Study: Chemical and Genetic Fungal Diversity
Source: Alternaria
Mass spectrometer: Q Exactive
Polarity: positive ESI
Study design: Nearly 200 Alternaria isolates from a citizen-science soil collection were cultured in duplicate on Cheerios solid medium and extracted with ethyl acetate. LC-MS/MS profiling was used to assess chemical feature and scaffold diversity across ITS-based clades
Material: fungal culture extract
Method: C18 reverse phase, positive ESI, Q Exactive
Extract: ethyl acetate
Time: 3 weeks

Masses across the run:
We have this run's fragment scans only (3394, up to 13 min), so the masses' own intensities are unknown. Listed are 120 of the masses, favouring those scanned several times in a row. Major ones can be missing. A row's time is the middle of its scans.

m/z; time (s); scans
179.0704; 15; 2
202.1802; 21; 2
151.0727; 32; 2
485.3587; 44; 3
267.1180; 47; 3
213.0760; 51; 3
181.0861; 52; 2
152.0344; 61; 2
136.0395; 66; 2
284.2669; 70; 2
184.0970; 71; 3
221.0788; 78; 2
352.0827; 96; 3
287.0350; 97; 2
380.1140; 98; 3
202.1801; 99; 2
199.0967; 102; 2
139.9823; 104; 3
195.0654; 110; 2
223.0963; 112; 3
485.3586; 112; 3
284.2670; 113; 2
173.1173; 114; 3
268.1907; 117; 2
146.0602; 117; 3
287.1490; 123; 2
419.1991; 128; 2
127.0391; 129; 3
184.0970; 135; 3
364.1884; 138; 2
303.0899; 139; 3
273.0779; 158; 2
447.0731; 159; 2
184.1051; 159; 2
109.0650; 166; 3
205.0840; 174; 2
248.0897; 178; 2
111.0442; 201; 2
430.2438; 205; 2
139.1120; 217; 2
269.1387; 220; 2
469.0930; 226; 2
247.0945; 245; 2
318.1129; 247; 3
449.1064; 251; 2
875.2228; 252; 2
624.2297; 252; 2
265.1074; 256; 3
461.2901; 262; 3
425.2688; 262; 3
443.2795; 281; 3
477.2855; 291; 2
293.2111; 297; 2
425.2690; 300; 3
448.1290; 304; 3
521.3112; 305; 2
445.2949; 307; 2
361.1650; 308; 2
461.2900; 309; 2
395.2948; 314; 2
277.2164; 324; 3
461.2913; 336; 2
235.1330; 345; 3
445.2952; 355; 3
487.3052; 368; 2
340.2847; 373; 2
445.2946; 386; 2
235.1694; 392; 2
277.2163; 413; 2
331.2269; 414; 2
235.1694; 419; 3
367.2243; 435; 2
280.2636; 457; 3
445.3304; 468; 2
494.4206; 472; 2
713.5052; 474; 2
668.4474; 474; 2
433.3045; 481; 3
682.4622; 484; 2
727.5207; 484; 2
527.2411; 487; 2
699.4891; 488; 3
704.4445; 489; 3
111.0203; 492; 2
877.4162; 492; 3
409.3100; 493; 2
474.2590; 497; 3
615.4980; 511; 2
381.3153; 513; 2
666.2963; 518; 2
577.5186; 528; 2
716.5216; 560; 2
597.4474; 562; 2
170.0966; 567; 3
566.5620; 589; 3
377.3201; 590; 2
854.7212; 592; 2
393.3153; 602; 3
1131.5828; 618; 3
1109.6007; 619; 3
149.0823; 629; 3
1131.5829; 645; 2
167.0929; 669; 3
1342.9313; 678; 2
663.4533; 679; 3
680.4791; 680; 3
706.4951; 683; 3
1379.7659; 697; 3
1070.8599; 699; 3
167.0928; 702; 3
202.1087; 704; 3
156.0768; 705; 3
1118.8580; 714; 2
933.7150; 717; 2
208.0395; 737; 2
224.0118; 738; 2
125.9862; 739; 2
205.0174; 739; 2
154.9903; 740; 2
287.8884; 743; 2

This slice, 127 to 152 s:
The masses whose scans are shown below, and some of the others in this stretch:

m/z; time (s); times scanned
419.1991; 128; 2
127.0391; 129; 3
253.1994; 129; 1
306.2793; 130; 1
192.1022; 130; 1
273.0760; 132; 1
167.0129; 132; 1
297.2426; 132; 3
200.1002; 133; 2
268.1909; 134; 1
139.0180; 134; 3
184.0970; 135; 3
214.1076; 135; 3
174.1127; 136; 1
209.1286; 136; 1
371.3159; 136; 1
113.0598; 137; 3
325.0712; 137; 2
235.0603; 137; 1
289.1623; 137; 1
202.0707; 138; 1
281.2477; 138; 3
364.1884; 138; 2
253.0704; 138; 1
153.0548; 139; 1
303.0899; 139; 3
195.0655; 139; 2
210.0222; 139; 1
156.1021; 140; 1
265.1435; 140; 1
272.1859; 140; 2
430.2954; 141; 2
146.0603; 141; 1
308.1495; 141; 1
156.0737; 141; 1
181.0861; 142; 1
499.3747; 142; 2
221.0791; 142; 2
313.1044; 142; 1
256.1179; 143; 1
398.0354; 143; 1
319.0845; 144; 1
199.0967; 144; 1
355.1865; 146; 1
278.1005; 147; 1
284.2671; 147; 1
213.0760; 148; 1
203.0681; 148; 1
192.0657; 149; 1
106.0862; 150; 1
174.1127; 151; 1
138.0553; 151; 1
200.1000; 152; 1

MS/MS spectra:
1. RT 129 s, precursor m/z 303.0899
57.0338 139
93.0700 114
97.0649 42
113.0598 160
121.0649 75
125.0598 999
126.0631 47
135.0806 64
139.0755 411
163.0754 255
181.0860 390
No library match. Candidate ion formulas, none certain: C13H19O6S+ 0.71. The first would be C13H18O6S as [M+H]+. Under C13H19O6S+: fragment formulas: 181.0860 C10H13O3+, 163.0754 C10H11O2+, 139.0755 C8H11O2+, 135.0806 C9H11O+, 125.0598 C7H9O2+, 121.0649 C8H9O+, 113.0598 C6H9O2+, 97.0649 C6H9O+, 93.0700 C7H9+, 57.0338 C3H5O+.

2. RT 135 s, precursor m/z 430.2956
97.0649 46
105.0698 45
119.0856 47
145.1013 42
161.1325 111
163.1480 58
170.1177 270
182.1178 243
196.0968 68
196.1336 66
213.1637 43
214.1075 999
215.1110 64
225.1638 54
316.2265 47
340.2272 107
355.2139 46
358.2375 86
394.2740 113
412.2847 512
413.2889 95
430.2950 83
C26H39NO4, [M+H]+, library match (level 2). SMILES CCC(C)c1c(O)c(C(=O)C2C3C(C)CC(C)CC3C=CC2C2(C)OC2C)c(O)n1C.
Fragment ions: 97.0649 C6H9O+ | 105.0698 C8H9+ | 119.0856 C9H11+ | 145.1013 C11H13+ | 161.1325 C12H17+ | 163.1480 C12H19+ | 170.1177 C9H16NO2+ from *c1c(O)c(C(C)CC)n(C)c1O | 182.1178 C10H16NO2+ | 196.0968 C10H14NO3+ from *C(=O)c1c(O)c(C(C)CC)n(C)c1O | 196.1336 C11H18NO2+ | 213.1637 C16H21+ | 214.1075 C10H16NO4+ | 225.1638 C17H21+ | 316.2265 C20H30NO2+ (loss of C6H10O2) | 340.2272 C22H30NO2+ (loss of C4H10O2) | 358.2375 C22H32NO3+ from *C1C=CC2CC(C)CC(C)C2C1C(=O)c1c(O)c(C(C)CC)n(C)c1O | 394.2740 C26H36NO2+ (loss of 2 H2O) | 412.2847 C26H38NO3+ (loss of H2O) | 430.2950 C26H40NO4+ (precursor)

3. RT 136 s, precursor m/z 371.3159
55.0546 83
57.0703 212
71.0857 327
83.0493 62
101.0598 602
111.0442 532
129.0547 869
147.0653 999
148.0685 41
[M+H]+, C22H42O4, CCCCC(CC)COC(=O)CCCCC(=O)OCC(CC)CCCC, Di(2-ethylhexyl) adipate [level 2].
Fragment ions: 55.0546 C4H7+ | 57.0703 C4H9+ from *CCCC | 71.0857 C5H11+ | 83.0493 C5H7O+ | 101.0598 C5H9O2+ | 111.0442 C6H7O2+ | 129.0547 C6H9O3+ | 147.0653 C6H11O4+

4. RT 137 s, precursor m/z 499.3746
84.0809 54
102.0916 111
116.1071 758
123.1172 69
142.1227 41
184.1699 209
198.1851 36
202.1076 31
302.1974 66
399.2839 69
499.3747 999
Likely formula C27H50N2O6 ([M+H]+, ion C27H51N2O6+). Estimated probability 0.95.
Fragment ions: 84.0809 C5H10N+ | 102.0916 C5H12NO+ | 116.1071 C6H14NO+ | 123.1172 C9H15+ | 142.1227 C8H16NO+ | 184.1699 C11H22NO+ | 198.1851 C12H24NO+ | 202.1076 C9H16NO4+ | 302.1974 C15H28NO5+ (loss of C12H23NO) | 499.3747 C27H51N2O6+ (precursor)

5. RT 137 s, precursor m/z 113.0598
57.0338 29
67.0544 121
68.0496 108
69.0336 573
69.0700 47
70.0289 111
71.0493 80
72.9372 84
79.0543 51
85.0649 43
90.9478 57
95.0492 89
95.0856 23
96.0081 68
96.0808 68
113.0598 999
Composition C6H9O2+; not identified further. Estimated probability 1.00.
Possible structures for C6H10O3 [M+H-H2O]+ (probability): 0.14 (Hydroxyethyl)methacrylate, C=C(C)C(=O)OCCO | 0.86 something else
Fragment ions: 57.0338 C3H5O+ (loss of C3H4O) | 67.0544 C5H7+ (loss of CH2O2) | 69.0336 C4H5O+ (loss of C2H4O) | 69.0700 C5H9+ (loss of CO2) | 71.0493 C4H7O+ (loss of C2H2O) | 85.0649 C5H9O+ (loss of CO) | 95.0492 C6H7O+ (loss of H2O) | 113.0598 C6H9O2+ (precursor)

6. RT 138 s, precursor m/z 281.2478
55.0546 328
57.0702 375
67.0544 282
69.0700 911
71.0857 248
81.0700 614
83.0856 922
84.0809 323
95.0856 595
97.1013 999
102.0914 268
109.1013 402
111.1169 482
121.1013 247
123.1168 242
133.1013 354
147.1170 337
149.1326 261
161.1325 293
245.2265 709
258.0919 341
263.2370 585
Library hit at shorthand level: FA 18:2 | C18H32O2 | [M+H]+. Double-bond position and branching are not determined.
Fragment ions: 57.0702 C4H9+ | 67.0544 C5H7+ | 69.0700 C5H9+ | 71.0857 C5H11+ | 81.0700 C6H9+ | 83.0856 C6H11+ (loss of C12H22O2) | 95.0856 C7H11+ (loss of C11H22O2) | 97.1013 C7H13+ (loss of C11H20O2) | 109.1013 C8H13+ (loss of C10H20O2) | 111.1169 C8H15+ (loss of C10H18O2) | 121.1013 C9H13+ (loss of C9H20O2) | 123.1168 C9H15+ (loss of C9H18O2) | 133.1013 C10H13+ | 147.1170 C11H15+ | 149.1326 C11H17+ (loss of C7H16O2) | 245.2265 C18H29+ (loss of 2 H2O) | 263.2370 C18H31O+ (loss of H2O)

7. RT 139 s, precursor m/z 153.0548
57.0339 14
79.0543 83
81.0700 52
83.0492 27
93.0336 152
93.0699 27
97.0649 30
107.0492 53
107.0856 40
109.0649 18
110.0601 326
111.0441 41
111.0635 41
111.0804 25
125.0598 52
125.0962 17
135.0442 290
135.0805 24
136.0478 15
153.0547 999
Composition C8H9O3+; not identified further. Estimated probability 0.99.
Fragment ions: 57.0339 C3H5O+ (loss of C5H4O2) | 79.0543 C6H7+ (loss of C2H2O3) | 81.0700 C6H9+ (loss of C2O3) | 83.0492 C5H7O+ (loss of C3H2O2) | 93.0336 C6H5O+ (loss of C2H4O2) | 97.0649 C6H9O+ (loss of C2O2) | 107.0492 C7H7O+ (loss of CH2O2) | 109.0649 C7H9O+ (loss of CO2) | 111.0441 C6H7O2+ (loss of C2H2O) | 125.0598 C7H9O2+ (loss of CO) | 135.0442 C8H7O2+ (loss of H2O) | 153.0547 C8H9O3+ (precursor)

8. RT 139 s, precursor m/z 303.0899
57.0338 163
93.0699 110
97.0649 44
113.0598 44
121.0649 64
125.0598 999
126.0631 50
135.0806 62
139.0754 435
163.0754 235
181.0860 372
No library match. Candidate ion formulas, none certain: C13H19O6S+ 0.73. The first would be C13H18O6S as [M+H]+. Under C13H19O6S+: assigned ions: 181.0860 C10H13O3+, 163.0754 C10H11O2+, 139.0754 C8H11O2+, 135.0806 C9H11O+, 125.0598 C7H9O2+, 121.0649 C8H9O+, 113.0598 C6H9O2+, 97.0649 C6H9O+, 93.0699 C7H9+, 57.0338 C3H5O+.

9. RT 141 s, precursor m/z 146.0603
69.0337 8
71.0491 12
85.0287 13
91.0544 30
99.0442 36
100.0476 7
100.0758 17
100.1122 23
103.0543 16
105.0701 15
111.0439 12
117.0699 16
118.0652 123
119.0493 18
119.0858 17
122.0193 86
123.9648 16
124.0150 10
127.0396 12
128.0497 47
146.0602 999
Composition C9H8NO+; not identified further.

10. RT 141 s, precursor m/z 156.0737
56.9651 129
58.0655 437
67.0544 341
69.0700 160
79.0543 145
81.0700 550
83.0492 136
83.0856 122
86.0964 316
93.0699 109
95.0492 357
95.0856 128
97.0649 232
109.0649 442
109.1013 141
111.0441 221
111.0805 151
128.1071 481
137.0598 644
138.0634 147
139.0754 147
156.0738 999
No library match. No confident formula. Fragments with one fitting formula: 81.0700 C6H9+, 58.0655 C3H8N+.

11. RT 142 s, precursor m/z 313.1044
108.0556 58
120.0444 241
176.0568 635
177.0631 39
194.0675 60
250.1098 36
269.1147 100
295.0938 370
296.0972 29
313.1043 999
Putatively Pteroic acid (C14H12N6O3, [M+H]+): Nc1nc(=O)c2nc(CNc3ccc(C(=O)O)cc3)cnc2[nH]1. (Pteridines and derivatives).
Fragment ions: 108.0556 C5H6N3+ | 120.0444 C7H6NO+ (loss of C7H7N5O2) | 176.0568 C7H6N5O+ from *Cc1cnc2[nH]c(N)nc(=O)c2n1 | 194.0675 C7H8N5O2+ (loss of C7H5NO) | 269.1147 C13H13N6O+ (loss of CO2) | 295.0938 C14H11N6O2+ (loss of H2O) | 313.1043 C14H13N6O3+ (precursor)

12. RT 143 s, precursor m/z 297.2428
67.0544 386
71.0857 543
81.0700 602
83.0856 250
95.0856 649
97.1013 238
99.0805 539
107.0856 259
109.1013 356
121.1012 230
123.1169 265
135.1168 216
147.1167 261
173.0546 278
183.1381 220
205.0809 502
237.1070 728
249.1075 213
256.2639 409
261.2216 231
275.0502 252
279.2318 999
Composition C18H33O3+; not identified further. Estimated probability 1.00.
Fragment ions: 67.0544 C5H7+ | 71.0857 C5H11+ | 81.0700 C6H9+ | 83.0856 C6H11+ | 95.0856 C7H11+ | 97.1013 C7H13+ | 99.0805 C6H11O+ (loss of C12H22O2) | 107.0856 C8H11+ (loss of C10H22O3) | 109.1013 C8H13+ (loss of C10H20O3) | 121.1012 C9H13+ (loss of C9H20O3) | 123.1169 C9H15+ (loss of C9H18O3) | 135.1168 C10H15+ (loss of C8H18O3) | 147.1167 C11H15+ | 183.1381 C11H19O2+ (loss of C7H14O) | 261.2216 C18H29O+ (loss of 2 H2O) | 279.2318 C18H31O2+ (loss of H2O)

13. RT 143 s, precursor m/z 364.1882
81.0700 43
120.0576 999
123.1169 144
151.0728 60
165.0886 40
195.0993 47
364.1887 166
Likely formula C17H30ClNO5 ([M+H]+, ion C17H31ClNO5+). Estimated probability 0.79.
Possible structures for C17H30ClNO5 [M+H]+ (probability): 0.18 CC1(C)CC(OC(=O)CCC(=O)OCCO)CC(C)(C)N1CCCl (in silico) | 0.82 something else
Fragment ions: 81.0700 C6H9+ | 120.0576 C5H11ClN+ | 123.1169 C9H15+ | 364.1887 C17H31ClNO5+ (precursor)

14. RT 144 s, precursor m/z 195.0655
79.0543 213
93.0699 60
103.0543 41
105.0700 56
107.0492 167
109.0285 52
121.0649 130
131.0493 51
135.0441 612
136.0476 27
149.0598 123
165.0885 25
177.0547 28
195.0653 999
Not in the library, but it fragments like 7,8-dihydroxy-3,5,7-trimethyl-8H-isochromen-6-one (CC1=CC2=C(C)C(=O)C(C)(O)C(O)C2=CO1) offset by -28.0313 = -C2H4. Ion C10H11O4+, neutral C10H10O4. The formula is firmer than the structure.
Fragment ions: 79.0543 C6H7+ (loss of C4H4O4) | 93.0699 C7H9+ (loss of C3H2O4) | 103.0543 C8H7+ (loss of C2H4O4) | 105.0700 C8H9+ (loss of C2H2O4) | 107.0492 C7H7O+ (loss of C3H4O3) | 121.0649 C8H9O+ (loss of C2H2O3) | 131.0493 C9H7O+ (loss of CH2O2 + H2O) | 135.0441 C8H7O2+ (loss of C2H4O2) | 149.0598 C9H9O2+ (loss of CH2O2) | 195.0653 C10H11O4+ (precursor)

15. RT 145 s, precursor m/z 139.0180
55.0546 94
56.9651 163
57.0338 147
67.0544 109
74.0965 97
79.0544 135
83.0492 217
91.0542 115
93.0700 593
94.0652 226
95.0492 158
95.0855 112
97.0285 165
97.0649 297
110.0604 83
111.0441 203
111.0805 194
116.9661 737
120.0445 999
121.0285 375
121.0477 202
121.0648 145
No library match. No confident formula. Fragments with one fitting formula: 55.0546 C4H7+.

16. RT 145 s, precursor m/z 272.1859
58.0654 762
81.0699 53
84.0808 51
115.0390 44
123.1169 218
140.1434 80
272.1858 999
Composition C14H26NO4+; not identified further. Estimated probability 1.00. Likely class: Fatty Acyls.
Fragment ions: 58.0654 C3H8N+ | 81.0699 C6H9+ (loss of C8H17NO4) | 84.0808 C5H10N+ (loss of C9H16O4) | 115.0390 C5H7O3+ (loss of C9H19NO) | 123.1169 C9H15+ (loss of C5H11NO4) | 140.1434 C9H18N+ (loss of C5H8O4) | 272.1858 C14H26NO4+ (precursor)

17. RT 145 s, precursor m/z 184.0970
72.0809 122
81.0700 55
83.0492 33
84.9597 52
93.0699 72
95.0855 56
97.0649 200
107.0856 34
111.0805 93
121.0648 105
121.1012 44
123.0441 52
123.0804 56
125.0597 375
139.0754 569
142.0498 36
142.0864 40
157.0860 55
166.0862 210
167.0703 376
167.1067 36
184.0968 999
Composition C9H14NO3+; not identified further. Estimated probability 1.00.
Fragment ions: 72.0809 C4H10N+ (loss of C5H4O3) | 81.0700 C6H9+ (loss of C3H5NO3) | 83.0492 C5H7O+ (loss of C4H7NO2) | 93.0699 C7H9+ (loss of C2H5NO3) | 95.0855 C7H11+ (loss of C2H3NO3) | 97.0649 C6H9O+ (loss of C3H5NO2) | 107.0856 C8H11+ (loss of CH3NO3) | 111.0805 C7H11O+ (loss of C2H3NO2) | 121.0648 C8H9O+ (loss of CH5NO2) | 123.0441 C7H7O2+ (loss of C2H7NO) | 123.0804 C8H11O+ (loss of CH3NO2) | 125.0597 C7H9O2+ (loss of C2H5NO) | 139.0754 C8H11O2+ (loss of CH3NO) | 142.0498 C6H8NO3+ (loss of C3H6) | 142.0864 C7H12NO2+ (loss of C2H2O) | 157.0860 C8H13O3+ (loss of HCN) | 166.0862 C9H12NO2+ (loss of H2O) | 167.0703 C9H11O3+ (loss of NH3) | 184.0968 C9H14NO3+ (precursor)

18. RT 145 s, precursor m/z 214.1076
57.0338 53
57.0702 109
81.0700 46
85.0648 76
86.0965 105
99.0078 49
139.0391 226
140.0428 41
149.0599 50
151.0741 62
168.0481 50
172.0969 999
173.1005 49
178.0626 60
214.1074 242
Composition C10H16NO4+; not identified further. Estimated probability 1.00.
Fragment ions: 57.0338 C3H5O+ (loss of C7H11NO3) | 57.0702 C4H9+ (loss of C6H7NO4) | 81.0700 C6H9+ (loss of C4H7NO4) | 85.0648 C5H9O+ (loss of C5H7NO3) | 86.0965 C5H12N+ (loss of C5H4O4) | 99.0078 C4H3O3+ (loss of C6H13NO) | 139.0391 C7H7O3+ (loss of C3H9NO) | 149.0599 C9H9O2+ | 172.0969 C8H14NO3+ (loss of C2H2O) | 214.1074 C10H16NO4+ (precursor)

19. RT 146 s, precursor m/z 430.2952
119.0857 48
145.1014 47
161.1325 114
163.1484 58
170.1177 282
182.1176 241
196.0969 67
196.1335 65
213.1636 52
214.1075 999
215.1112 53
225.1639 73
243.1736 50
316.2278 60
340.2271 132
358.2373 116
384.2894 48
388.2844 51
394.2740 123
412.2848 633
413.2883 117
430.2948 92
Level 2: C26H39NO4 | [M+H]+ | O1C(C)C1(C)C1C=CC2CC(C)CC(C)C2C1C(=O)c1c(O)c(C(C)CC)n(C)c1O.
Fragment ions: 119.0857 C9H11+ | 145.1014 C11H13+ | 161.1325 C12H17+ | 163.1484 C12H19+ | 170.1177 C9H16NO2+ from *c1c(O)c(C(C)CC)n(C)c1O | 182.1176 C10H16NO2+ | 196.0969 C10H14NO3+ from *C(=O)c1c(O)c(C(C)CC)n(C)c1O | 196.1335 C11H18NO2+ | 213.1636 C16H21+ | 214.1075 C10H16NO4+ | 225.1639 C17H21+ | 243.1736 C17H23O+ (loss of C9H17NO3) | 316.2278 C20H30NO2+ (loss of C6H10O2) | 340.2271 C22H30NO2+ (loss of C4H10O2) | 358.2373 C22H32NO3+ from *C1C=CC2CC(C)CC(C)C2C1C(=O)c1c(O)c(C(C)CC)n(C)c1O | 384.2894 C25H38NO2+ (loss of CH2O2) | 388.2844 C24H38NO3+ (loss of C2H2O) | 394.2740 C26H36NO2+ (loss of 2 H2O) | 412.2848 C26H38NO3+ (loss of H2O) | 430.2948 C26H40NO4+ (precursor)

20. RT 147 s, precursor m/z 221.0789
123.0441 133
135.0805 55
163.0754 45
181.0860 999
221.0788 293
Likely formula C10H14O4 ([M+Na]+, ion C10H14NaO4+). This scan alone may not settle the call. Estimated probability 0.86.
Fragment ions: 123.0441 C7H7O2+ (loss of C3H7NaO2) | 135.0805 C9H11O+ (loss of CH3NaO3) | 163.0754 C10H11O2+ | 181.0860 C10H13O3+ (loss of HNaO) | 221.0788 C10H14NaO4+ (precursor)

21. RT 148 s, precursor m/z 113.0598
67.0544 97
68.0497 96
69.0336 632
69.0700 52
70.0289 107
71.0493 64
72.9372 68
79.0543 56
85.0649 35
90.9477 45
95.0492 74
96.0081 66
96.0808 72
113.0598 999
Composition C6H9O2+; not identified further. Estimated probability 1.00.
Possible structures for C6H10O3 [M+H-H2O]+ (probability): 0.14 (Hydroxyethyl)methacrylate, C=C(C)C(=O)OCCO | 0.86 something else
Fragment ions: 67.0544 C5H7+ (loss of CH2O2) | 69.0336 C4H5O+ (loss of C2H4O) | 69.0700 C5H9+ (loss of CO2) | 71.0493 C4H7O+ (loss of C2H2O) | 85.0649 C5H9O+ (loss of CO) | 95.0492 C6H7O+ (loss of H2O) | 113.0598 C6H9O2+ (precursor)

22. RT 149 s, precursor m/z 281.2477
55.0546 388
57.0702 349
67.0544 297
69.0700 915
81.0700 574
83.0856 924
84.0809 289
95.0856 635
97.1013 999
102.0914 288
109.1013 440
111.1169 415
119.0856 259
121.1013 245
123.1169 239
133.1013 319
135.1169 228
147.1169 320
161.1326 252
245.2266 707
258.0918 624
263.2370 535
Lipid FA 18:2 (C18H32O2, [M+H]+), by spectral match.
Fragment ions: 57.0702 C4H9+ | 67.0544 C5H7+ | 69.0700 C5H9+ | 81.0700 C6H9+ | 83.0856 C6H11+ (loss of C12H22O2) | 95.0856 C7H11+ (loss of C11H22O2) | 97.1013 C7H13+ (loss of C11H20O2) | 109.1013 C8H13+ (loss of C10H20O2) | 111.1169 C8H15+ (loss of C10H18O2) | 119.0856 C9H11+ | 121.1013 C9H13+ (loss of C9H20O2) | 123.1169 C9H15+ (loss of C9H18O2) | 133.1013 C10H13+ | 135.1169 C10H15+ (loss of C8H18O2) | 147.1169 C11H15+ | 245.2266 C18H29+ (loss of 2 H2O) | 263.2370 C18H31O+ (loss of H2O)

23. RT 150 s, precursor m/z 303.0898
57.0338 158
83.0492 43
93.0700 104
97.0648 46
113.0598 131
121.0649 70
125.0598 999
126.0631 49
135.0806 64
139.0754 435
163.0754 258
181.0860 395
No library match. Candidate ion formulas, none certain: C13H19O6S+ 0.24. Fragments with one fitting formula: 139.0754 C8H11O2+, 135.0806 C9H11O+, 125.0598 C7H9O2+, 121.0649 C8H9O+, 113.0598 C6H9O2+, 93.0700 C7H9+, 57.0338 C3H5O+.

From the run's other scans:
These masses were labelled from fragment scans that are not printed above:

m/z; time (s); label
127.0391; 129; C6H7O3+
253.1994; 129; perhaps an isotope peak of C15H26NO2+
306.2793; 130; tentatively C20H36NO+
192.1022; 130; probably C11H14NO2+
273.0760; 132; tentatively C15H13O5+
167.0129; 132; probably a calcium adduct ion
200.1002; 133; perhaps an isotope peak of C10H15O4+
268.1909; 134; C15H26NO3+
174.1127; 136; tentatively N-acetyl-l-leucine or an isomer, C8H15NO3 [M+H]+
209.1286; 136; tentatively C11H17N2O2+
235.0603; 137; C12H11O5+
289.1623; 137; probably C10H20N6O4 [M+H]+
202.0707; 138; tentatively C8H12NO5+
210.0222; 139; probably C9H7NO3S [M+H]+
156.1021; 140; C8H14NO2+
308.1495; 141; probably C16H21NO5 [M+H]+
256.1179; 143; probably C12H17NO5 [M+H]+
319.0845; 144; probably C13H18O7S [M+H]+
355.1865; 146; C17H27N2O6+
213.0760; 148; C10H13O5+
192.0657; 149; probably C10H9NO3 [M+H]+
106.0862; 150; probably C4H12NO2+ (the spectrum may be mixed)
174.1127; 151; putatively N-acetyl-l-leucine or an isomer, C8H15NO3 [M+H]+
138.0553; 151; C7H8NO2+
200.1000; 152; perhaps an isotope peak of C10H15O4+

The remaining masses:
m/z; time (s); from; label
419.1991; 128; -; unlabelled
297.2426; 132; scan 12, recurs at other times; C18H33O3+ (perhaps background, or a peak's tail)
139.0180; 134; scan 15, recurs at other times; unlabelled (perhaps background, or a peak's tail)
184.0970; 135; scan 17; C9H14NO3+
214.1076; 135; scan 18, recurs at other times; C10H16NO4+ (perhaps background, or a peak's tail)
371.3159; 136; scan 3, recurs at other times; putatively Di(2-ethylhexyl) adipate, C22H42O4 [M+H]+, usually a lab contaminant (perhaps background, or a peak's tail)
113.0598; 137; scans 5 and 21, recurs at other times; C6H9O2+ (perhaps background, or a peak's tail)
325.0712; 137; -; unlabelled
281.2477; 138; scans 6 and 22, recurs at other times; putatively FA 18:2, C18H32O2 [M+H]+ (perhaps background, or a peak's tail)
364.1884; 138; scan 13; probably C17H30ClNO5 [M+H]+
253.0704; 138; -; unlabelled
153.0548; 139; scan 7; C8H9O3+
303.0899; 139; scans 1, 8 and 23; unlabelled
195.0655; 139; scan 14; C10H11O4+
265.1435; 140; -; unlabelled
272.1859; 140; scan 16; C14H26NO4+
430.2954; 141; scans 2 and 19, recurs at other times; putatively CCC(C)c1c(O)c(C(=O)C2C3C(C)CC(C)CC3C=CC2C2(C)OC2C)c(O)n1C, C26H39NO4 [M+H]+ (perhaps background, or a peak's tail)
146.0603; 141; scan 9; probably C9H8NO+
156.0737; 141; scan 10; unlabelled
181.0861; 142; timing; probably [M+H-H2O]+ of the molecule that gives 221.0791 (C10H14O4)
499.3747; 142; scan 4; probably C27H50N2O6 [M+H]+
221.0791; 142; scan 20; probably C10H14O4 [M+Na]+
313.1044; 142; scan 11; putatively Pteroic acid, C14H12N6O3 [M+H]+
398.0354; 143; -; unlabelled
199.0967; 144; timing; probably [M+H]+ of the molecule that gives 221.0791 (C10H14O4)
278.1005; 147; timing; probably [M+Na]+ of the molecule that gives 256.1179 (C12H17NO5)
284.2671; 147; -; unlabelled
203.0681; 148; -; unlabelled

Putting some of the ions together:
- At 142 s, 3 masses probably come from one molecule, C10H14O4: 221.0791 [M+Na]+, 199.0967 [M+H]+ and 181.0861 [M+H-H2O]+.
- At 143 s, 2 masses probably come from one molecule, C12H17NO5: 256.1179 [M+H]+ and 278.1005 [M+Na]+.